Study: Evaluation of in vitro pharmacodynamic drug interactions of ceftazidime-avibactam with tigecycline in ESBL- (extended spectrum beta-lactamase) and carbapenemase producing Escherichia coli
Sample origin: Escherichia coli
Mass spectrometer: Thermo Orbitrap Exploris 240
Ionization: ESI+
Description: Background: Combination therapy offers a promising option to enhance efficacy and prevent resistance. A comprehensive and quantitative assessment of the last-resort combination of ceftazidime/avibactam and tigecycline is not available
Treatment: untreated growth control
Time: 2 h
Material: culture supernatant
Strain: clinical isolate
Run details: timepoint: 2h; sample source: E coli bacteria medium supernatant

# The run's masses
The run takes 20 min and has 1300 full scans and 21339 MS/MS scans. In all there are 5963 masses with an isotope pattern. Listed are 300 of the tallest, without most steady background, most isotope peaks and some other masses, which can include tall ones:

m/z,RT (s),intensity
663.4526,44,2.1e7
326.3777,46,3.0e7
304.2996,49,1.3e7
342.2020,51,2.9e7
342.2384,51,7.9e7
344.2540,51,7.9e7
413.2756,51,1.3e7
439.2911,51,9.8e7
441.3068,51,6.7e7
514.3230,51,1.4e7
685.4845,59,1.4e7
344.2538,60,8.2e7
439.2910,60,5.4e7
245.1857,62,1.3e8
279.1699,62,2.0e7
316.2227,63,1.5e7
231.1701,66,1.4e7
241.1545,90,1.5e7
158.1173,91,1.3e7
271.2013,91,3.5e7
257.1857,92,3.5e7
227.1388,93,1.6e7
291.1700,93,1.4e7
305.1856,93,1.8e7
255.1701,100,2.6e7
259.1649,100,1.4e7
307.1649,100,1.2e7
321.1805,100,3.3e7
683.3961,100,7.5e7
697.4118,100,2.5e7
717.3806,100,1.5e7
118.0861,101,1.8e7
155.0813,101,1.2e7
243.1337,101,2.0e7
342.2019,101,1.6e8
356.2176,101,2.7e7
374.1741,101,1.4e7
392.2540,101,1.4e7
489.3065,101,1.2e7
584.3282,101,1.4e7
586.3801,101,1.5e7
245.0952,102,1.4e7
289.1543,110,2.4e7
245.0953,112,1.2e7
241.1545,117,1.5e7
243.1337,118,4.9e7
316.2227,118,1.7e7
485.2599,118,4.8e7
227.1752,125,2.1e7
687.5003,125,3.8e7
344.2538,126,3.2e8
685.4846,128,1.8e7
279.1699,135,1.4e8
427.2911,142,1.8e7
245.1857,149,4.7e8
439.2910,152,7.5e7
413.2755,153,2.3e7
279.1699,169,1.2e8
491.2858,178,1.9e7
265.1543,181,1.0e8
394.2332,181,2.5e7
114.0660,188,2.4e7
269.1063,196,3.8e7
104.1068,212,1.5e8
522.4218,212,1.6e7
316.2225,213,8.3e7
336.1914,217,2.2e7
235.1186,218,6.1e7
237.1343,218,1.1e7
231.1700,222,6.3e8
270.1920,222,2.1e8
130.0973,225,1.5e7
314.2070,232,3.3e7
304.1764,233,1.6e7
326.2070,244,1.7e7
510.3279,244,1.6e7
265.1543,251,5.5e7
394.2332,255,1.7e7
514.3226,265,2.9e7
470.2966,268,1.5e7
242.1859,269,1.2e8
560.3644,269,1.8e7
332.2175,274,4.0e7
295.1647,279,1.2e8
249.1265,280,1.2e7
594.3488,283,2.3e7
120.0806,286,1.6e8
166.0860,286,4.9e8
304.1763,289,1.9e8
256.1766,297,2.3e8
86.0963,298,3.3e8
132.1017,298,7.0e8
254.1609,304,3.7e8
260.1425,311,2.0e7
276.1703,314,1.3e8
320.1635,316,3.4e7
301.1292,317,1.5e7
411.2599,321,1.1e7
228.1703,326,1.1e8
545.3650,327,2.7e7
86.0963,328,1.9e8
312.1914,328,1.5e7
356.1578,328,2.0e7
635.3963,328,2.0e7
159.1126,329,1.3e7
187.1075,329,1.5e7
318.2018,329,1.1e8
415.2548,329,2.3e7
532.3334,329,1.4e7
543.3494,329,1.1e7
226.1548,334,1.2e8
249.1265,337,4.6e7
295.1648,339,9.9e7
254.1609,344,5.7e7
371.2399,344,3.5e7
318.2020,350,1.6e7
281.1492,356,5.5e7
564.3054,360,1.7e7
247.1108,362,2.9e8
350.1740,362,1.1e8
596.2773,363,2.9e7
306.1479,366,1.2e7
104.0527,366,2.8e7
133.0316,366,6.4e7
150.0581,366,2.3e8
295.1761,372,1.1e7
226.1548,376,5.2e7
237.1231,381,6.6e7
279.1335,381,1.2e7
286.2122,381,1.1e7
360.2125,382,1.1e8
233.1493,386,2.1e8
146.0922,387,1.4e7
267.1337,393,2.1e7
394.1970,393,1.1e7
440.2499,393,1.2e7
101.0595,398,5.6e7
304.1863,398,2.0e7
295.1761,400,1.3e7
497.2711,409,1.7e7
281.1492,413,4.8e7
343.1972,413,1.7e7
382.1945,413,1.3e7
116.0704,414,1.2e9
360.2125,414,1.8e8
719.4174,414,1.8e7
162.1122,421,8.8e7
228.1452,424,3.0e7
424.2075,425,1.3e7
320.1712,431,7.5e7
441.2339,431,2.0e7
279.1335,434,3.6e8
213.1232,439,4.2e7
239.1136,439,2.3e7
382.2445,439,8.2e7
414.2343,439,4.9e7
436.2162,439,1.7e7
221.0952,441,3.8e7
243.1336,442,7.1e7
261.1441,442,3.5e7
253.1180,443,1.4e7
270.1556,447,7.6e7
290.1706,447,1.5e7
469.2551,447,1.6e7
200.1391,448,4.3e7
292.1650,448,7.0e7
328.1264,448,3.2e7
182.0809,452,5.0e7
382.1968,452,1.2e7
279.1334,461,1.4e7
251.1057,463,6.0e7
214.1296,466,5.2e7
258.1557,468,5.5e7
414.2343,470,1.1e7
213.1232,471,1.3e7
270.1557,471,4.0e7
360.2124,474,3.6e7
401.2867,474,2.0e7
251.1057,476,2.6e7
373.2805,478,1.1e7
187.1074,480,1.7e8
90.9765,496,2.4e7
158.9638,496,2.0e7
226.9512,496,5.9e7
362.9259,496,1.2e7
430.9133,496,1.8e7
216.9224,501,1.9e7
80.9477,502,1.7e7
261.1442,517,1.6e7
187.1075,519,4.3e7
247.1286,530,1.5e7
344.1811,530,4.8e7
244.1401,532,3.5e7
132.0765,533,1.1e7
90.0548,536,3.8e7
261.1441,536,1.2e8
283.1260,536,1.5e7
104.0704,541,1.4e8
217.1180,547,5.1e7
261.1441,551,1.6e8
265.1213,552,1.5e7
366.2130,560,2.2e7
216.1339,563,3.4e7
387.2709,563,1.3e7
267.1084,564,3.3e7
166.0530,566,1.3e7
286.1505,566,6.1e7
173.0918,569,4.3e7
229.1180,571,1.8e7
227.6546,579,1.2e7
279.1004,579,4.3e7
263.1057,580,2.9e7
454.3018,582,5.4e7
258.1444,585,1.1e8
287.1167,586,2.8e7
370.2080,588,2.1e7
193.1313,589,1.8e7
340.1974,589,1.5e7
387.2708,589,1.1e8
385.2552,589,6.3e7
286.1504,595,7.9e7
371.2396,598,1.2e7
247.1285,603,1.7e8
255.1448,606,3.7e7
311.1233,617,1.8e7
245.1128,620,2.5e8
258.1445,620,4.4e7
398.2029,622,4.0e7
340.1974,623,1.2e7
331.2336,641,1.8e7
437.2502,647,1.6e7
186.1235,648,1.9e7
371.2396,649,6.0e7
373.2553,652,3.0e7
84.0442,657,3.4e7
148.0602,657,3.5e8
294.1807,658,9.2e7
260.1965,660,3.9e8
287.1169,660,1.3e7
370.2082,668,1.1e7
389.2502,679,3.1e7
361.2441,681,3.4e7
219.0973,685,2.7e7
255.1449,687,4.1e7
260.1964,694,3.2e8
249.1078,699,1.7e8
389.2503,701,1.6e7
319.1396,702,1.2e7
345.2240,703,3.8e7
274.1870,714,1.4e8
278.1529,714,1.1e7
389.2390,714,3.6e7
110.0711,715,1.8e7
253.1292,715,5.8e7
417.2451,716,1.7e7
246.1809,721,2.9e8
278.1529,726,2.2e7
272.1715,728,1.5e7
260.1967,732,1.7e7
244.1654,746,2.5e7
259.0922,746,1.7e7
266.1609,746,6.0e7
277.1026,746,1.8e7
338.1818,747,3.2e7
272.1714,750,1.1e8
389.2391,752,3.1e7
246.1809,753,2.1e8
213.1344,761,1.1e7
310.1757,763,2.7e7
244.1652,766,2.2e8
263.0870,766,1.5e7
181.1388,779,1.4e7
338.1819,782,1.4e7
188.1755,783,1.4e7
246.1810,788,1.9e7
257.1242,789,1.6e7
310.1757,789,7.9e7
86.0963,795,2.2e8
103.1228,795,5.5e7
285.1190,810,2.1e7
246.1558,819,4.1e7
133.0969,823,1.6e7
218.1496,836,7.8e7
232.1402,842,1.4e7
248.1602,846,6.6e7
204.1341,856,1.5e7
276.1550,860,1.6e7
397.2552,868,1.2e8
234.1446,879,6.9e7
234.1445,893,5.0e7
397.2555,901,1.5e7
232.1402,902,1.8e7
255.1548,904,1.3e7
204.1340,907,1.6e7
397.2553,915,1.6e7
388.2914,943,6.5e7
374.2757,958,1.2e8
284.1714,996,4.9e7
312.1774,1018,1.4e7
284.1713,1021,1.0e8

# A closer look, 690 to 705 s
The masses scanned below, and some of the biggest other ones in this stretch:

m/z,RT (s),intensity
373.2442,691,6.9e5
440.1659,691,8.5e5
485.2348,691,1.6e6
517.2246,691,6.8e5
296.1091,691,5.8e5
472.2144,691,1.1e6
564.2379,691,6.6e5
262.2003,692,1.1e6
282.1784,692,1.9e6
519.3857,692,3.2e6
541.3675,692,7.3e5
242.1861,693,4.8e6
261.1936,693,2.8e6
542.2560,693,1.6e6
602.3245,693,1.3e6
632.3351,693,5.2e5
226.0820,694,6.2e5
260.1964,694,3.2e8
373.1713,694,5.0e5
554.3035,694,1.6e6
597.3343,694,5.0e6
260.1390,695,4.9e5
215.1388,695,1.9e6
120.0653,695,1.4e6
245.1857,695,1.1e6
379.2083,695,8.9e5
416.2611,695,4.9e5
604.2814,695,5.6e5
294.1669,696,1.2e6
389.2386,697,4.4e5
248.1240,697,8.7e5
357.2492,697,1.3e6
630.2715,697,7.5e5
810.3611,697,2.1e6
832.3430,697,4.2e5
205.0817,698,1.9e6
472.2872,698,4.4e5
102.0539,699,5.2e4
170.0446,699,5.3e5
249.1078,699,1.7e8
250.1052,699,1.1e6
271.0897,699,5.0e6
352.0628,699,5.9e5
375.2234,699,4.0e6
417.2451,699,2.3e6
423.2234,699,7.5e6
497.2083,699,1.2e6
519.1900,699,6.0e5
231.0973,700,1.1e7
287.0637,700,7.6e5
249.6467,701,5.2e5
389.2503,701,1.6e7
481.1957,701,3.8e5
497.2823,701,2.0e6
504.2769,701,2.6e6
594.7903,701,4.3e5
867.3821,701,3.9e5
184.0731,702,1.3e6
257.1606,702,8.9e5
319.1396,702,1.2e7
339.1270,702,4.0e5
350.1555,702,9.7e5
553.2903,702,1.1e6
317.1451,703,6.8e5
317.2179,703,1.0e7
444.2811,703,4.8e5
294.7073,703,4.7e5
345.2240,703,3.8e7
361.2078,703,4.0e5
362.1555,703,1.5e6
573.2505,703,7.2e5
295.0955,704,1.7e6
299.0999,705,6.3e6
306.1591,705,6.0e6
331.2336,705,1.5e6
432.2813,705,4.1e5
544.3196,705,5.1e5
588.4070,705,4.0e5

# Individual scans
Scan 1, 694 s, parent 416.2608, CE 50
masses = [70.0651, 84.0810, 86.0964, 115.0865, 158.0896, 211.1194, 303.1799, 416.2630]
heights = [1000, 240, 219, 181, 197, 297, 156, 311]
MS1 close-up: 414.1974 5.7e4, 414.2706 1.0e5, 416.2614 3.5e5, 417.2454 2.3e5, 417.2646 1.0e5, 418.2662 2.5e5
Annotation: C17H34N7O5+; most likely C17H33N7O5 as [M+H]+. No structure assigned. Estimated probability 0.76. Likely class: Polypeptides.
Annotated peaks:
- m/z 416.2630 C17H34N7O5+ precursor
- m/z 303.1799 C14H21N7O+•
- m/z 211.1194 C9H15N4O2+
- m/z 115.0865 C5H11N2O+
- m/z 86.0964 C5H12N+
- m/z 84.0810 C5H10N+
- m/z 70.0651 C4H8N+

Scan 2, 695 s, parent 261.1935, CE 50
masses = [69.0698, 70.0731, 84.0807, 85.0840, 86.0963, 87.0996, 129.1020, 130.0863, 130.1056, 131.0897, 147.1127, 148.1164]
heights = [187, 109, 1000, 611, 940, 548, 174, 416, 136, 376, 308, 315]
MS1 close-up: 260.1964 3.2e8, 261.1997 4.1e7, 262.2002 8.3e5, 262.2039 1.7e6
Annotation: Fragments with one fitting formula: 147.1127 C6H15N2O2+, 130.0863 C6H12NO2+, 129.1020 C6H13N2O+, 86.0963 C5H12N+, 84.0807 C5H10N+, 69.0698 C5H9+. Commonly read as 86.0963 (leucine or isoleucine immonium), 84.0807 (lysine or pipecolate immonium), though other structures fit. The spectrum may be mixed.

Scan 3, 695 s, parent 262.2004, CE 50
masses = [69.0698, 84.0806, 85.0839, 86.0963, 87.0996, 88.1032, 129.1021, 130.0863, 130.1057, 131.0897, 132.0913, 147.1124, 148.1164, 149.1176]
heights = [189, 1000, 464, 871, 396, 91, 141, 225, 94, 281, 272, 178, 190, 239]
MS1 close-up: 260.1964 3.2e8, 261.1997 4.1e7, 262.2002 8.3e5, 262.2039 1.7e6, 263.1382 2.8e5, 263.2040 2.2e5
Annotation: Fragments with one fitting formula: 130.0863 C6H12NO2+, 86.0963 C5H12N+, 84.0806 C5H10N+, 69.0698 C5H9+. Commonly read as 86.0963 (leucine or isoleucine immonium), 84.0806 (lysine or pipecolate immonium), though other structures fit. The spectrum may be mixed.

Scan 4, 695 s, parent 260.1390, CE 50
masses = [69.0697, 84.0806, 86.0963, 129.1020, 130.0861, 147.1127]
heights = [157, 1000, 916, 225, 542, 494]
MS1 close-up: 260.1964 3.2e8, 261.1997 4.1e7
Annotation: C14H18N3O2+; most likely C14H17N3O2 as [M+H]+. No structure assigned. Estimated probability 0.79. The spectrum may be mixed.
Annotated peaks:
- m/z 130.0861 C6H12NO2+ (loss of C8H6N2)
- m/z 129.1020 C6H13N2O+ (loss of C8H5NO)
- m/z 86.0963 C5H12N+ (loss of C9H6N2O2)
- m/z 84.0806 C5H10N+ (loss of C9H8N2O2)
- m/z 69.0697 C5H9+ (loss of C9H9N3O2)

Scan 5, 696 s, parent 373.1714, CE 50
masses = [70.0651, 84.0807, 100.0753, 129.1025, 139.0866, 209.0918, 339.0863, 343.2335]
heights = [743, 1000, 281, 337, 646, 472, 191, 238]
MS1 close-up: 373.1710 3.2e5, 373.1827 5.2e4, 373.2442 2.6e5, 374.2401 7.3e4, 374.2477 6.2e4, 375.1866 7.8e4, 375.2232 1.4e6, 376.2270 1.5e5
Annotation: Ion formula probably C15H25N4O7+. Estimated probability 0.80.
Annotated peaks:
- m/z 209.0918 C10H13N2O3+ (loss of C5H12N2O4)
- m/z 139.0866 C7H11N2O+
- m/z 129.1025 C6H13N2O+
- m/z 100.0753 C5H10NO+
- m/z 84.0807 C5H10N+
- m/z 70.0651 C4H8N+

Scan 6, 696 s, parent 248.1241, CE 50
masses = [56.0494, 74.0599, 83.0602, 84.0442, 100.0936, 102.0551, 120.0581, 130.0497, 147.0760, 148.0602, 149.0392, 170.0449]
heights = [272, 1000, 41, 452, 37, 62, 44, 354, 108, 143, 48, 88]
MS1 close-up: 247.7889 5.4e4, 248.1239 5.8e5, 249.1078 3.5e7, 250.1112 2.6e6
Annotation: [M+H]+ of C9H17N3O5; a weak lead is H-thr-gln-oh, CC(O)C(N)C(=O)NC(CCC(N)=O)C(=O)O or something close to it. Estimated probability 0.62.
Annotated peaks:
- m/z 170.0449 C7H8NO4+
- m/z 148.0602 C5H10NO4+ (loss of C4H8N2O)
- m/z 147.0760 C5H11N2O3+ (loss of C4H7NO2)
- m/z 130.0497 C5H8NO3+ (loss of C4H10N2O2)
- m/z 102.0551 C4H8NO2+ (loss of C5H10N2O3)
- m/z 84.0442 C4H6NO+ (loss of C5H12N2O4)
- m/z 83.0602 C4H7N2+ (loss of C5H11NO5)
- m/z 74.0599 C3H8NO+ (loss of C6H10N2O4)
- m/z 56.0494 C3H6N+ (loss of C6H12N2O5)

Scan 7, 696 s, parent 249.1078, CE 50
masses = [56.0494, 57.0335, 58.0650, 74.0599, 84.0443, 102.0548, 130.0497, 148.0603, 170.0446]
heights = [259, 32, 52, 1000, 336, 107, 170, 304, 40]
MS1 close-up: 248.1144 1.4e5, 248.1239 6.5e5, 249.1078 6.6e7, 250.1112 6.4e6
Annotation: [M+H]+ of C9H16N2O6; probably Thr-Glu, CC(O)C(N)C(=O)NC(CCC(=O)O)C(=O)O or a near isomer. Estimated probability 0.72.
Annotated peaks:
- m/z 148.0603 C5H10NO4+ (loss of C4H7NO2)
- m/z 130.0497 C5H8NO3+ (loss of C4H9NO3)
- m/z 102.0548 C4H8NO2+ (loss of C5H9NO4)
- m/z 84.0443 C4H6NO+ (loss of C5H11NO5)
- m/z 74.0599 C3H8NO+ (loss of C6H9NO5)
- m/z 58.0650 C3H8N+ (loss of C6H9NO6)
- m/z 56.0494 C3H6N+ (loss of C6H11NO6)

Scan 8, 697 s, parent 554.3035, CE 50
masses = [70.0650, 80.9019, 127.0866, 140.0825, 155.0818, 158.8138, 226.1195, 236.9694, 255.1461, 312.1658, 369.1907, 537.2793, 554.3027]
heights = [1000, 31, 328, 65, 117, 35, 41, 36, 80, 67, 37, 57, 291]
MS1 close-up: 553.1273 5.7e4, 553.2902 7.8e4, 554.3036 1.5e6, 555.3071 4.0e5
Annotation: C23H40N9O7+; most likely C23H39N9O7 as [M+H]+. No structure assigned. Estimated probability 0.86.
Ranked candidates for C23H39N9O7 [M+H]+:
- CC(NC(=O)C1CCCN1C(=O)CN)C(=O)NCC(=O)N1CCCC1C(=O)NC(CCCN=C(N)N)C(=O)O, p=0.33
- something else, p=0.67
Annotated peaks:
- m/z 554.3027 C23H40N9O7+ precursor
- m/z 312.1658 C13H22N5O4+
- m/z 155.0818 C7H11N2O2+
- m/z 140.0825 C6H10N3O+
- m/z 127.0866 C6H11N2O+
- m/z 70.0650 C4H8N+

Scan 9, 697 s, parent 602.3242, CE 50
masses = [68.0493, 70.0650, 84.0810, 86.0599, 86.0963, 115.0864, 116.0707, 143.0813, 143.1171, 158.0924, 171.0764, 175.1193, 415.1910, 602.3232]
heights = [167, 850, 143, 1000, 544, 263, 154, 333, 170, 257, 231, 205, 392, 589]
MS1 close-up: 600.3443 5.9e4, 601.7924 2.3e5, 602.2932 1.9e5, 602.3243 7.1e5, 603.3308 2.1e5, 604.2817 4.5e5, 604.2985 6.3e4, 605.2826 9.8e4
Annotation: C24H44N9O9+; most likely C24H43N9O9 as [M+H]+. No structure assigned. Estimated probability 0.85.
Annotated peaks:
- m/z 602.3232 C24H44N9O9+ precursor
- m/z 415.1910 C14H25N9O6+•
- m/z 175.1193 C6H15N4O2+
- m/z 171.0764 C7H11N2O3+
- m/z 158.0924 C6H12N3O2+
- m/z 143.1171 C7H15N2O+
- m/z 143.0813 C6H11N2O2+
- m/z 116.0707 C5H10NO2+
- m/z 115.0864 C5H11N2O+
- m/z 86.0963 C5H12N+
- m/z 86.0599 C4H8NO+
- m/z 84.0810 C5H10N+
- m/z 70.0650 C4H8N+
- m/z 68.0493 C4H6N+

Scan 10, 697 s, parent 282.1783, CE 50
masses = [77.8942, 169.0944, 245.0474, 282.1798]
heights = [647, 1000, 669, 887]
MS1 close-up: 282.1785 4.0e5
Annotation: Ion formula probably C12H25N3NaO3+. A better scan would help confirm this.

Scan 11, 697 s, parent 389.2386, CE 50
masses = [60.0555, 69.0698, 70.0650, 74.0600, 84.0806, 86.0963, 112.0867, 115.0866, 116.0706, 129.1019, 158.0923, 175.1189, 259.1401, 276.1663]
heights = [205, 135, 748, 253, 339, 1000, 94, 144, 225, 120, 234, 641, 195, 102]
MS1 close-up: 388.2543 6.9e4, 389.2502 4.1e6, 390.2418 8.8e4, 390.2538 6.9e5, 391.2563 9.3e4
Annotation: C17H33N4O6+; most likely C17H32N4O6 as [M+H]+. No structure assigned. A better scan would help confirm this. Estimated probability 0.93. The spectrum may be mixed.
Ranked candidates for C17H32N4O6 [M+H]+:
- Lys-Ile-Glu, CCC(C)C(NC(=O)C(N)CCCCN)C(=O)NC(CCC(=O)O)C(=O)O, p=0.27
- Lys-Leu-Glu, CC(C)CC(NC(=O)C(N)CCCCN)C(=O)NC(CCC(=O)O)C(=O)O, p=0.10
- something else, p=0.63
Annotated peaks:
- m/z 259.1401 C10H19N4O4+ (loss of C7H14O2)
- m/z 175.1189 C6H15N4O2+
- m/z 158.0923 C6H12N3O2+
- m/z 129.1019 C6H13N2O+
- m/z 116.0706 C5H10NO2+
- m/z 115.0866 C5H11N2O+
- m/z 112.0867 C5H10N3+
- m/z 86.0963 C5H12N+
- m/z 84.0806 C5H10N+
- m/z 74.0600 C3H8NO+
- m/z 70.0650 C4H8N+
- m/z 69.0698 C5H9+

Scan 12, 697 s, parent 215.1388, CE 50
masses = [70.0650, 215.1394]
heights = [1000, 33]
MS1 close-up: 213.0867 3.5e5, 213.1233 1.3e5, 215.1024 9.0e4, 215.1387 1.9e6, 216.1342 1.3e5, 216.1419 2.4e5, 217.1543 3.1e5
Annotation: [M+H]+ of C10H18N2O3; probably H-Pro-Val-OH, CC(C)C(NC(=O)C1CCCN1)C(=O)O or a near isomer. Estimated probability 0.78.
Annotated peaks:
- m/z 215.1394 C10H19N2O3+ precursor
- m/z 70.0650 C4H8N+ (loss of C6H11NO3)

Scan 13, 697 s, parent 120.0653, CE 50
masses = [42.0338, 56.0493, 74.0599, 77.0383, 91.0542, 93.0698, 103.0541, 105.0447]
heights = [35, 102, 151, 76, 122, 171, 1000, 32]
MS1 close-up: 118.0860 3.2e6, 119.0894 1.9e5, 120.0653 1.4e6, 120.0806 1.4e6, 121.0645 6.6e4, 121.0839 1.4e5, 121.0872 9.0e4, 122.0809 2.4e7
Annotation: C4H10NO3+; most likely C4H9NO3 as [M+H]+. No structure assigned. The spectrum may be mixed.

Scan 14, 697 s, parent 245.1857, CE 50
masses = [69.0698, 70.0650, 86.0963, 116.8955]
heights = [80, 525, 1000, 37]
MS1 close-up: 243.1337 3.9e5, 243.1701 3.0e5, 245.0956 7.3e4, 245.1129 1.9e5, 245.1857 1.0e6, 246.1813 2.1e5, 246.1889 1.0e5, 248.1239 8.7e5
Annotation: [M+H]+ of C12H24N2O3; a weak lead is H-Leu-Ile-OH, CCC(C)C(NC(=O)C(N)CC(C)C)C(=O)O or something close to it. Estimated probability 0.58.
Annotated peaks:
- m/z 86.0963 C5H12N+ (loss of C7H13NO3)
- m/z 70.0650 C4H8N+ (loss of C8H17NO3)
- m/z 69.0698 C5H9+ (loss of C7H16N2O3)

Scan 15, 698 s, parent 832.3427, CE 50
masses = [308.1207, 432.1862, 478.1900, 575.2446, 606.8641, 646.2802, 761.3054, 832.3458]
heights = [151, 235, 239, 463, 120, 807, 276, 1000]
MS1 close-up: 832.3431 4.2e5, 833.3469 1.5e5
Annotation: C34H51N9NaO14+; most likely C34H51N9O14 as [M+Na]+. No structure assigned. Another ion of the same compound would help confirm this. Estimated probability 0.71.
Annotated peaks:
- m/z 832.3458 C34H51N9NaO14+ precursor
- m/z 761.3054 C31H46N8NaO13+ (loss of C3H5NO)

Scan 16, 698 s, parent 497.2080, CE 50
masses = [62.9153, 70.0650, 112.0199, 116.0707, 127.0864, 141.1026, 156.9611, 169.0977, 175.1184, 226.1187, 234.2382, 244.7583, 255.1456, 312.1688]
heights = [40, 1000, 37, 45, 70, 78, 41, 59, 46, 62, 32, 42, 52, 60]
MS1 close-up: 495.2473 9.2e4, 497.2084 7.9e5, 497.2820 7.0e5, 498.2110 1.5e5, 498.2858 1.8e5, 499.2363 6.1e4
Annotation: C18H33N4O12+; most likely C9H16N2O6 as [2M+H]+. No structure assigned. Another ion of the same compound would help confirm this. Estimated probability 0.88.
Annotated peaks:
- m/z 255.1456 C11H19N4O3+
- m/z 226.1187 C10H16N3O3+
- m/z 175.1184 C6H15N4O2+
- m/z 169.0977 C8H13N2O2+
- m/z 141.1026 C7H13N2O+
- m/z 127.0864 C6H11N2O+
- m/z 116.0707 C5H10NO2+
- m/z 70.0650 C4H8N+

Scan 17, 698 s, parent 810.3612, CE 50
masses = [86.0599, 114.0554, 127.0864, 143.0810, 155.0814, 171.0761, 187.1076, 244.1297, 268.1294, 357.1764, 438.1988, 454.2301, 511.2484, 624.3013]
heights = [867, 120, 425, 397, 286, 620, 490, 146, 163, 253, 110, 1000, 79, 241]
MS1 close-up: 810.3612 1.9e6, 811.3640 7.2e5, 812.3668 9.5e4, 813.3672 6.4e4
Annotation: Comes out with scan 15, and together they fit one molecule, C34H51N9O14, as [M+Na]+ there and [M+H]+ here. That would make the ion C34H52N9O14+.
Ranked candidates for C34H51N9O14 [M+H]+:
- CC(NC(=O)C1CCCN1C(=O)CNC(=O)C1CC(O)CN1C(=O)C1CCCN1C(=O)CNC(=O)C1CC(O)CN1C(=O)C(CCC(=O)O)NC(=O)CN)C(=O)O (in silico), p=0.14
- something else, p=0.86
Annotated peaks:
- m/z 357.1764 C15H25N4O6+
- m/z 187.1076 C8H15N2O3+
- m/z 171.0761 C7H11N2O3+
- m/z 155.0814 C7H11N2O2+
- m/z 143.0810 C6H11N2O2+
- m/z 127.0864 C6H11N2O+
- m/z 114.0554 C5H8NO2+
- m/z 86.0599 C4H8NO+

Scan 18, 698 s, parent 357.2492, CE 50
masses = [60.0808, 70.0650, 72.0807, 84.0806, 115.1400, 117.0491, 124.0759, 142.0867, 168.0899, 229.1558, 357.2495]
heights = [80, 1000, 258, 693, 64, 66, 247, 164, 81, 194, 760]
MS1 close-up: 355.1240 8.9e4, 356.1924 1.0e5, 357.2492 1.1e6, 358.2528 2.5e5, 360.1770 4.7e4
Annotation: C17H33N4O4+; most likely C17H32N4O4 as [M+H]+. No structure assigned. Estimated probability 0.74.
Annotated peaks:
- m/z 357.2495 C17H33N4O4+ precursor
- m/z 142.0867 C7H12NO2+
- m/z 124.0759 C7H10NO+
- m/z 84.0806 C5H10N+
- m/z 72.0807 C4H10N+
- m/z 70.0650 C4H8N+
- m/z 60.0808 C3H10N+

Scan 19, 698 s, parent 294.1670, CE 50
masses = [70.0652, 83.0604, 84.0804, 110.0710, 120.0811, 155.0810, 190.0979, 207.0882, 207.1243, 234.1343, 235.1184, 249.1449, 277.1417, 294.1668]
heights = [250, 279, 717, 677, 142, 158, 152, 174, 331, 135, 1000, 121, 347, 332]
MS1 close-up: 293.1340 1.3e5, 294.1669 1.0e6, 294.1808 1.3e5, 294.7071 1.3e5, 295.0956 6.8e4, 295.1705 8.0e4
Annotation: Ion formula probably C12H20N7O2+. Estimated probability 0.62.
Annotated peaks:
- m/z 294.1668 C12H20N7O2+ precursor
- m/z 249.1449 C11H17N6O+ (loss of CH3NO)
- m/z 235.1184 C11H15N4O2+ (loss of CH5N3)
- m/z 234.1343 C11H16N5O+ (loss of CH4N2O)
- m/z 207.1243 C10H15N4O+ (loss of C2H5N3O)
- m/z 207.0882 C9H11N4O2+ (loss of C3H9N3)
- m/z 190.0979 C10H12N3O+ (loss of C2H8N4O)
- m/z 155.0810 C7H11N2O2+ (loss of C5H9N5)
- m/z 120.0811 C8H10N+ (loss of C4H10N6O2)
- m/z 110.0710 C5H8N3+ (loss of C7H12N4O2)
- m/z 84.0804 C5H10N+
- m/z 83.0604 C4H7N2+
- m/z 70.0652 C4H8N+

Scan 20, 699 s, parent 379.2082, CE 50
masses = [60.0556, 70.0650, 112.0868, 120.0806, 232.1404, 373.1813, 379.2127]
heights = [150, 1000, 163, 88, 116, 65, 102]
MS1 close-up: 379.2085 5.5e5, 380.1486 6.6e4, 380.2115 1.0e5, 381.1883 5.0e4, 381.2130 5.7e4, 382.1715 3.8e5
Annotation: [M+H]+ of C17H26N6O4; a weak lead is Arg-Gly-Phe, NC(N)=NCCCC(N)C(=O)NCC(=O)NC(Cc1ccccc1)C(=O)O or something close to it. Estimated probability 0.66.
Annotated peaks:
- m/z 379.2127 C17H27N6O4+ precursor
- m/z 232.1404 C8H18N5O3+ (loss of C9H9NO)
- m/z 120.0806 C8H10N+
- m/z 112.0868 C5H10N3+
- m/z 70.0650 C4H8N+

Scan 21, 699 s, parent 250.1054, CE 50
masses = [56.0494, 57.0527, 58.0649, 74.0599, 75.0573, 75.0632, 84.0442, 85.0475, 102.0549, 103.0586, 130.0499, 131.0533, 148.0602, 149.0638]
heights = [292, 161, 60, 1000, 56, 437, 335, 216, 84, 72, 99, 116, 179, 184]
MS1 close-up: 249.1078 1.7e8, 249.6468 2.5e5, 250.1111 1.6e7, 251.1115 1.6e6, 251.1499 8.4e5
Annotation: Fragments with one fitting formula: 148.0602 C5H10NO4+, 130.0499 C5H8NO3+, 102.0549 C4H8NO2+, 84.0442 C4H6NO+, 74.0599 C3H8NO+, 58.0649 C3H8N+, 56.0494 C3H6N+. Commonly read as 84.0442 (glutamate or glutamine fragment), though other structures fit. The spectrum may be mixed.

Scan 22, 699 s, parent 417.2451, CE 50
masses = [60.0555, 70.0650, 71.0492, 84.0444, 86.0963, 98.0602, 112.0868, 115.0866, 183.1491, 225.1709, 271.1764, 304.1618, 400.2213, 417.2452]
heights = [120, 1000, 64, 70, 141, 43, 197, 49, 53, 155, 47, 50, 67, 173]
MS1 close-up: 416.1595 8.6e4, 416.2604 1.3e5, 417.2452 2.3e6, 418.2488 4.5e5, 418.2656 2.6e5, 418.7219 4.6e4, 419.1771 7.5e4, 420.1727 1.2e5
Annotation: [M+H]+ of C17H32N6O6; a weak lead is Arg-Ile-Glu, CCC(C)C(NC(=O)C(N)CCCN=C(N)N)C(=O)NC(CCC(=O)O)C(=O)O or something close to it. Estimated probability 0.51.
Ranked candidates for C17H32N6O6 [M+H]+:
- Arg-Ile-Glu, CCC(C)C(NC(=O)C(N)CCCN=C(N)N)C(=O)NC(CCC(=O)O)C(=O)O, p=0.10
- something else, p=0.90
Annotated peaks:
- m/z 417.2452 C17H33N6O6+ precursor
- m/z 304.1618 C11H22N5O5+ (loss of C6H11NO)
- m/z 271.1764 C12H23N4O3+ (loss of C5H10N2O3)
- m/z 225.1709 C11H21N4O+ (loss of C6H12N2O5)
- m/z 183.1491 C10H19N2O+
- m/z 115.0866 C5H11N2O+
- m/z 112.0868 C5H10N3+
- m/z 98.0602 C5H8NO+
- m/z 86.0963 C5H12N+
- m/z 84.0444 C4H6NO+
- m/z 71.0492 C4H7O+
- m/z 70.0650 C4H8N+

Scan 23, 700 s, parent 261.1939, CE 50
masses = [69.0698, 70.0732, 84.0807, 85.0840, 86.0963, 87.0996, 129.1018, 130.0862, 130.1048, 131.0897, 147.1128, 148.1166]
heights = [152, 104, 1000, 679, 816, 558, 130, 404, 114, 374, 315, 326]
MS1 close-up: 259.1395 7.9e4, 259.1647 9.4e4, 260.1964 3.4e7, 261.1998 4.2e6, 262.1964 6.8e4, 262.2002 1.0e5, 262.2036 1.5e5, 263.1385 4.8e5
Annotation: Fragments with one fitting formula: 147.1128 C6H15N2O2+, 130.0862 C6H12NO2+, 129.1018 C6H13N2O+, 86.0963 C5H12N+, 84.0807 C5H10N+, 69.0698 C5H9+. Commonly read as 86.0963 (leucine or isoleucine immonium), 84.0807 (lysine or pipecolate immonium), though other structures fit. The spectrum may be mixed.

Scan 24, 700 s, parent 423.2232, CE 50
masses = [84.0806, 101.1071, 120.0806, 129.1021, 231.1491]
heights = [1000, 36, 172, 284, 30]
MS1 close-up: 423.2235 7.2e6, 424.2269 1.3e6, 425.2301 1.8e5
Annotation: [M+H]+ of C20H30N4O6; a weak lead is Lys-Phe-Glu, NCCCCC(N)C(=O)NC(Cc1ccccc1)C(=O)NC(CCC(=O)O)C(=O)O or something close to it. Estimated probability 0.70.
Annotated peaks:
- m/z 129.1021 C6H13N2O+
- m/z 120.0806 C8H10N+
- m/z 84.0806 C5H10N+

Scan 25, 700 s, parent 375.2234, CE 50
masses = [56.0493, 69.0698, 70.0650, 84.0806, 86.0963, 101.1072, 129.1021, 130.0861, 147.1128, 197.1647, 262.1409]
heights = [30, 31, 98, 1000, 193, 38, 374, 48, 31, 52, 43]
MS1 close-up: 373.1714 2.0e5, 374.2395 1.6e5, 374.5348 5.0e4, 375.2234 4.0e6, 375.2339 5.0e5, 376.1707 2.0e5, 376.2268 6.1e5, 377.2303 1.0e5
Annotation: C16H31N4O6+; most likely C16H30N4O6 as [M+H]+. No structure assigned. Estimated probability 0.98.
Ranked candidates for C16H30N4O6 [M+H]+:
- isoleucylaspartyllysine, CCC(C)C(N)C(=O)NC(CC(=O)O)C(=O)NC(CCCCN)C(=O)O, p=0.24
- leucylaspartyllysine, CC(C)CC(N)C(=O)NC(CC(=O)O)C(=O)NC(CCCCN)C(=O)O, p=0.07
- something else, p=0.69
Annotated peaks:
- m/z 197.1647 C11H21N2O+ (loss of C5H10N2O5)
- m/z 130.0861 C6H12NO2+
- m/z 129.1021 C6H13N2O+
- m/z 86.0963 C5H12N+
- m/z 84.0806 C5H10N+
- m/z 70.0650 C4H8N+

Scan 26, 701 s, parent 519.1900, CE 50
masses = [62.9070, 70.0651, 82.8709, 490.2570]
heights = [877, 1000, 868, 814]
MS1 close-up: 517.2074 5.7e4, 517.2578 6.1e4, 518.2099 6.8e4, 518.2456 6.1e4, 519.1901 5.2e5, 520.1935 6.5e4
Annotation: Appears at about the same time as scan 16, and the two masses fit one molecule, C9H16N2O6, as [2M+H]+ there and [2M+Na]+ here. That would make the ion C18H32N4NaO12+.

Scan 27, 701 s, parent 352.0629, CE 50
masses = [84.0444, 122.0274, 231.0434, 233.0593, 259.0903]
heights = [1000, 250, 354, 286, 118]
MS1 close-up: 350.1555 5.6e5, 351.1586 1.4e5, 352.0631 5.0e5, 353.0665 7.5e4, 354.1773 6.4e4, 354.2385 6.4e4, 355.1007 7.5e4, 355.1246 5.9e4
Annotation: Ion formula probably C11H18N3O6S2+. Estimated probability 0.83. Likely class: Carboxylic acids and derivatives. A better scan would help confirm this.
Ranked candidates:
- NC(CSSCC(NC(=O)C1CCC(=O)N1)C(=O)O)C(=O)O as [M+H]+ (in silico), p=0.10
- NC(CSSCC(NC(=O)C(N)CCC(=O)O)C(=O)O)C(=O)O as [M+H-H2O]+ (in silico), p=0.03
- something else, p=0.87
Annotated peaks:
- m/z 233.0593 C8H13N2O4S+ (loss of C3H5NO2S)
- m/z 231.0434 C8H11N2O4S+ (loss of C3H7NO2S)
- m/z 122.0274 C3H8NO2S+
- m/z 84.0444 C4H6NO+

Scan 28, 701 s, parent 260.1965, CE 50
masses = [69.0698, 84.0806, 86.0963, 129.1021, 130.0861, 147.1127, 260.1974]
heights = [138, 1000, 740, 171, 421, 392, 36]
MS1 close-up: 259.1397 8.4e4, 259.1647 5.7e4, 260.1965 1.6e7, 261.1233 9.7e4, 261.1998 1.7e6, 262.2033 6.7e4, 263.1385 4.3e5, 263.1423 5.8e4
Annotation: Appears at about the same time as scan 10, and the two masses fit one molecule, C12H25N3O3, as [M+Na]+ there and [M+H]+ here. [M+H]+ of C12H25N3O3; a weak lead is H-Lys-Leu-OH, CC(C)CC(NC(=O)C(N)CCCCN)C(=O)O or something close to it. Estimated probability 0.55. Likely class: Carboxylic acids and derivatives.
Annotated peaks:
- m/z 260.1974 C12H26N3O3+ precursor
- m/z 147.1127 C6H15N2O2+ (loss of C6H11NO)
- m/z 130.0861 C6H12NO2+ (loss of C6H14N2O)
- m/z 129.1021 C6H13N2O+ (loss of C6H13NO2)
- m/z 86.0963 C5H12N+ (loss of C7H14N2O3)
- m/z 84.0806 C5H10N+ (loss of C7H16N2O3)
- m/z 69.0698 C5H9+ (loss of C7H17N3O3)

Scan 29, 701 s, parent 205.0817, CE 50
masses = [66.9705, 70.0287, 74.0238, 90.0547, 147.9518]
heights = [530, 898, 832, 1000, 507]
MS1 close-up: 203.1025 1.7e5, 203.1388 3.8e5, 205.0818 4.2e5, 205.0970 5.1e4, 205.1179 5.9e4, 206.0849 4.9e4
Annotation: Ion formula probably C7H13N2O5+. Estimated probability 0.89.
Ranked candidates for C7H12N2O5 [M+H]+:
- aspartylalanine, CC(NC(=O)C(N)CC(=O)O)C(=O)O, p=0.08
- beta-aspartyl-alanine, CC(NC(=O)CC(N)C(=O)O)C(=O)O, p=0.06
- O=C(O)CCNC(=O)CNC(=O)CO (in silico), p=0.04
- something else, p=0.82
Annotated peaks:
- m/z 90.0547 C3H8NO2+ (loss of C4H5NO3)
- m/z 74.0238 C2H4NO2+ (loss of C5H9NO3)
- m/z 70.0287 C3H4NO+ (loss of C4H9NO4)

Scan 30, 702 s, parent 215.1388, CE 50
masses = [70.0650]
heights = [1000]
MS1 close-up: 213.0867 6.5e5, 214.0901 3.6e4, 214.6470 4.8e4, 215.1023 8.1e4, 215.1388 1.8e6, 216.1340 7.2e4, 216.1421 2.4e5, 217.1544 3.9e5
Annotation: [M+H]+ of C10H18N2O3; probably H-Pro-Val-OH, CC(C)C(NC(=O)C1CCCN1)C(=O)O or a near isomer. Estimated probability 0.78.
Annotated peaks:
- m/z 70.0650 C4H8N+ (loss of C6H11NO3)

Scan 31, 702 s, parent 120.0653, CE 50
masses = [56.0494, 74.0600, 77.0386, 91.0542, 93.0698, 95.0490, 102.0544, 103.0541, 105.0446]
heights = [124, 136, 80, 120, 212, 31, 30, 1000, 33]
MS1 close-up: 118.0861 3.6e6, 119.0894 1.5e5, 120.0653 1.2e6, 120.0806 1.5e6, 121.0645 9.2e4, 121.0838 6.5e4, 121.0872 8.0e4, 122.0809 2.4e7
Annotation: C4H10NO3+; most likely C4H9NO3 as [M+H]+. No structure assigned. The spectrum may be mixed.

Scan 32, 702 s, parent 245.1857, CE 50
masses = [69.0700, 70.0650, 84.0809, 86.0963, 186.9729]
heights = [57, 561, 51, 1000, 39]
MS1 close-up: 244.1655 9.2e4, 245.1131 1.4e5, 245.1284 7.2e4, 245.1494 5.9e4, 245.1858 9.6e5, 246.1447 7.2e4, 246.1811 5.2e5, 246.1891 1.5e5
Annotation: [M+H]+ of C12H24N2O3; a weak lead is H-Leu-Ile-OH, CCC(C)C(NC(=O)C(N)CC(C)C)C(=O)O or something close to it. Estimated probability 0.57.
Annotated peaks:
- m/z 86.0963 C5H12N+ (loss of C7H13NO3)
- m/z 84.0809 C5H10N+ (loss of C7H15NO3)
- m/z 70.0650 C4H8N+ (loss of C8H17NO3)
- m/z 69.0700 C5H9+ (loss of C7H16N2O3)

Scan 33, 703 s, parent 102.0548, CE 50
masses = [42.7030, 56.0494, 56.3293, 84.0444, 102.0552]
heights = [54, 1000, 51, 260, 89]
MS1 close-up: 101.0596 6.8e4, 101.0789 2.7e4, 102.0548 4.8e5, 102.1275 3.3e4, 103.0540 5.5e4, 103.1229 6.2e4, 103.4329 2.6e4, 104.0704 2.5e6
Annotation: The ion is C4H8NO2+. May be an in-source fragment. Estimated probability 1.00.
Annotated peaks:
- m/z 102.0552 C4H8NO2+ precursor
- m/z 84.0444 C4H6NO+ (loss of H2O)
- m/z 56.0494 C3H6N+ (loss of CH2O2)

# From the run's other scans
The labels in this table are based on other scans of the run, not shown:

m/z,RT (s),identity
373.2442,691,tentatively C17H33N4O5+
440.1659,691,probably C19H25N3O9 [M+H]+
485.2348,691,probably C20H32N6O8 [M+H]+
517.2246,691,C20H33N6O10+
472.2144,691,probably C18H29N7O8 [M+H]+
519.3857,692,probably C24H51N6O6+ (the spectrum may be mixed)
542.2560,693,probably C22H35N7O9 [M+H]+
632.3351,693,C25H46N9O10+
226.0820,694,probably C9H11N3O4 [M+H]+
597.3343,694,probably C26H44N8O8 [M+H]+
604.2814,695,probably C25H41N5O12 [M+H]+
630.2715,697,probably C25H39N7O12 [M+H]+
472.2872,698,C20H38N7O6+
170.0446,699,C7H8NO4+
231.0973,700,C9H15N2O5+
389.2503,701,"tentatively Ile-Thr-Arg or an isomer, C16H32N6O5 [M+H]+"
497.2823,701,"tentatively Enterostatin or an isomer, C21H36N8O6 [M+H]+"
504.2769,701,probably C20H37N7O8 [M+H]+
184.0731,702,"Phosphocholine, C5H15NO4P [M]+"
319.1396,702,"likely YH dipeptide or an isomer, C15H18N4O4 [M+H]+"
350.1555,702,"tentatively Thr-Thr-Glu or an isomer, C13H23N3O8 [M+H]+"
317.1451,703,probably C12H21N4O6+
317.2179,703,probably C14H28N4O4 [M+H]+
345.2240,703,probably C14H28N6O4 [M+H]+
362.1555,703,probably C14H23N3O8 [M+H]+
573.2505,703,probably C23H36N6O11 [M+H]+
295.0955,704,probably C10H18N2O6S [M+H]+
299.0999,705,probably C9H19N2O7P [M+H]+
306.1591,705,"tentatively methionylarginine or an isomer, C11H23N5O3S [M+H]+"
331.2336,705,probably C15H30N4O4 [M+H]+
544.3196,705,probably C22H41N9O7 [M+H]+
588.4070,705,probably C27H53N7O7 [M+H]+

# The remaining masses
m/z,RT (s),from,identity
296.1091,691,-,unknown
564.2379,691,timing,probably [M+Na]+ of the molecule that gives 542.2560 (C22H35N7O9)
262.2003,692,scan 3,unknown
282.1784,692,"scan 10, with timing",probably [M+Na]+ of the molecule that gives 260.1964 (tentatively H-Lys-Leu-OH or an isomer)
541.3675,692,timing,probably [2M+Na]+ of the molecule that gives 260.1964 (tentatively H-Lys-Leu-OH or an isomer)
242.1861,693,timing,probably [M+H-H2O]+ of the molecule that gives 260.1964 (tentatively H-Lys-Leu-OH or an isomer)
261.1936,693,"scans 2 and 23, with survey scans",probably an isotope peak of 260.1964
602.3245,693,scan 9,probably C24H43N9O9 [M+H]+
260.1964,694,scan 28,"tentatively H-Lys-Leu-OH or an isomer, C12H25N3O3 [M+H]+"
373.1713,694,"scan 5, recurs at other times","tentatively C15H25N4O7+ (perhaps background, or a peak's tail)"
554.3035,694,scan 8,probably C23H39N9O7 [M+H]+
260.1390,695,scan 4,probably C14H17N3O2 [M+H]+ (the spectrum may be mixed)
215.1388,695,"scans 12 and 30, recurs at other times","likely H-Pro-Val-OH or an isomer, C10H18N2O3 [M+H]+ (perhaps background, or a peak's tail)"
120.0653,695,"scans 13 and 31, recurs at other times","probably C4H9NO3 [M+H]+ (the spectrum may be mixed) (perhaps background, or a peak's tail)"
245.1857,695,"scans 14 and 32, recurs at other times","tentatively H-Leu-Ile-OH or an isomer, C12H24N2O3 [M+H]+ (perhaps background, or a peak's tail)"
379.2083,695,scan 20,"tentatively Arg-Gly-Phe or an isomer, C17H26N6O4 [M+H]+"
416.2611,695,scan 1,probably C17H33N7O5 [M+H]+
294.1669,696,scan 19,tentatively C12H20N7O2+
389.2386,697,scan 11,probably C17H32N4O6 [M+H]+ (the spectrum may be mixed)
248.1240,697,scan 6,"tentatively H-thr-gln-oh or an isomer, C9H17N3O5 [M+H]+"
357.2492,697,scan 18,probably C17H32N4O4 [M+H]+
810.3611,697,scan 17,probably C34H51N9O14 [M+H]+
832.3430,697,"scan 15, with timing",probably [M+Na]+ of the molecule that gives 810.3611 (C34H51N9O14)
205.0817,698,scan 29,tentatively C7H13N2O5+
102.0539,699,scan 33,C4H8NO2+
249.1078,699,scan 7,"likely Thr-Glu or an isomer, C9H16N2O6 [M+H]+"
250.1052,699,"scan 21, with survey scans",probably an isotope peak of 249.1078
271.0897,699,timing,probably [M+Na]+ of the molecule that gives 249.1078 (likely Thr-Glu or an isomer)
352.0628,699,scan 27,tentatively C11H18N3O6S2+
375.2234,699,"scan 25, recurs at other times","probably C16H30N4O6 [M+H]+ (perhaps background, or a peak's tail)"
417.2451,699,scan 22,"tentatively Arg-Ile-Glu or an isomer, C17H32N6O6 [M+H]+"
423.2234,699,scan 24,"tentatively Lys-Phe-Glu or an isomer, C20H30N4O6 [M+H]+"
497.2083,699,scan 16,probably C9H16N2O6 [2M+H]+
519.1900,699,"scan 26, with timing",probably [2M+Na]+ of the molecule that gives 497.2083 (C9H16N2O6)
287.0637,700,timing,probably [M+K]+ of the molecule that gives 249.1078 (likely Thr-Glu or an isomer)
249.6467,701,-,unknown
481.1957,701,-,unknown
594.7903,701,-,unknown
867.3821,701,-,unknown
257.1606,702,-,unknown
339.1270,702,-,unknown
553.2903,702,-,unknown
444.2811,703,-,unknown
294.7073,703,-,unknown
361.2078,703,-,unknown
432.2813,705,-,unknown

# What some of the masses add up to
- At 693 s, 2 masses probably come from one molecule, C22H35N7O9: 542.2560 [M+H]+ and 564.2379 [M+Na]+.
- At 694 s, 4 masses probably come from one molecule, tentatively H-Lys-Leu-OH or an isomer (C12H25N3O3): 260.1964 [M+H]+, 282.1784 [M+Na]+, 242.1861 [M+H-H2O]+ and 541.3675 [2M+Na]+.
- At 697 s, 2 masses probably come from one molecule, C34H51N9O14: 810.3611 [M+H]+ and 832.3430 [M+Na]+.
- At 699 s, 3 masses probably come from one molecule, likely Thr-Glu or an isomer (C9H16N2O6): 249.1078 [M+H]+, 271.0897 [M+Na]+ and 287.0637 [M+K]+.
- At 699 s, 2 masses probably come from one molecule, C9H16N2O6: 497.2083 [2M+H]+ and 519.1900 [2M+Na]+.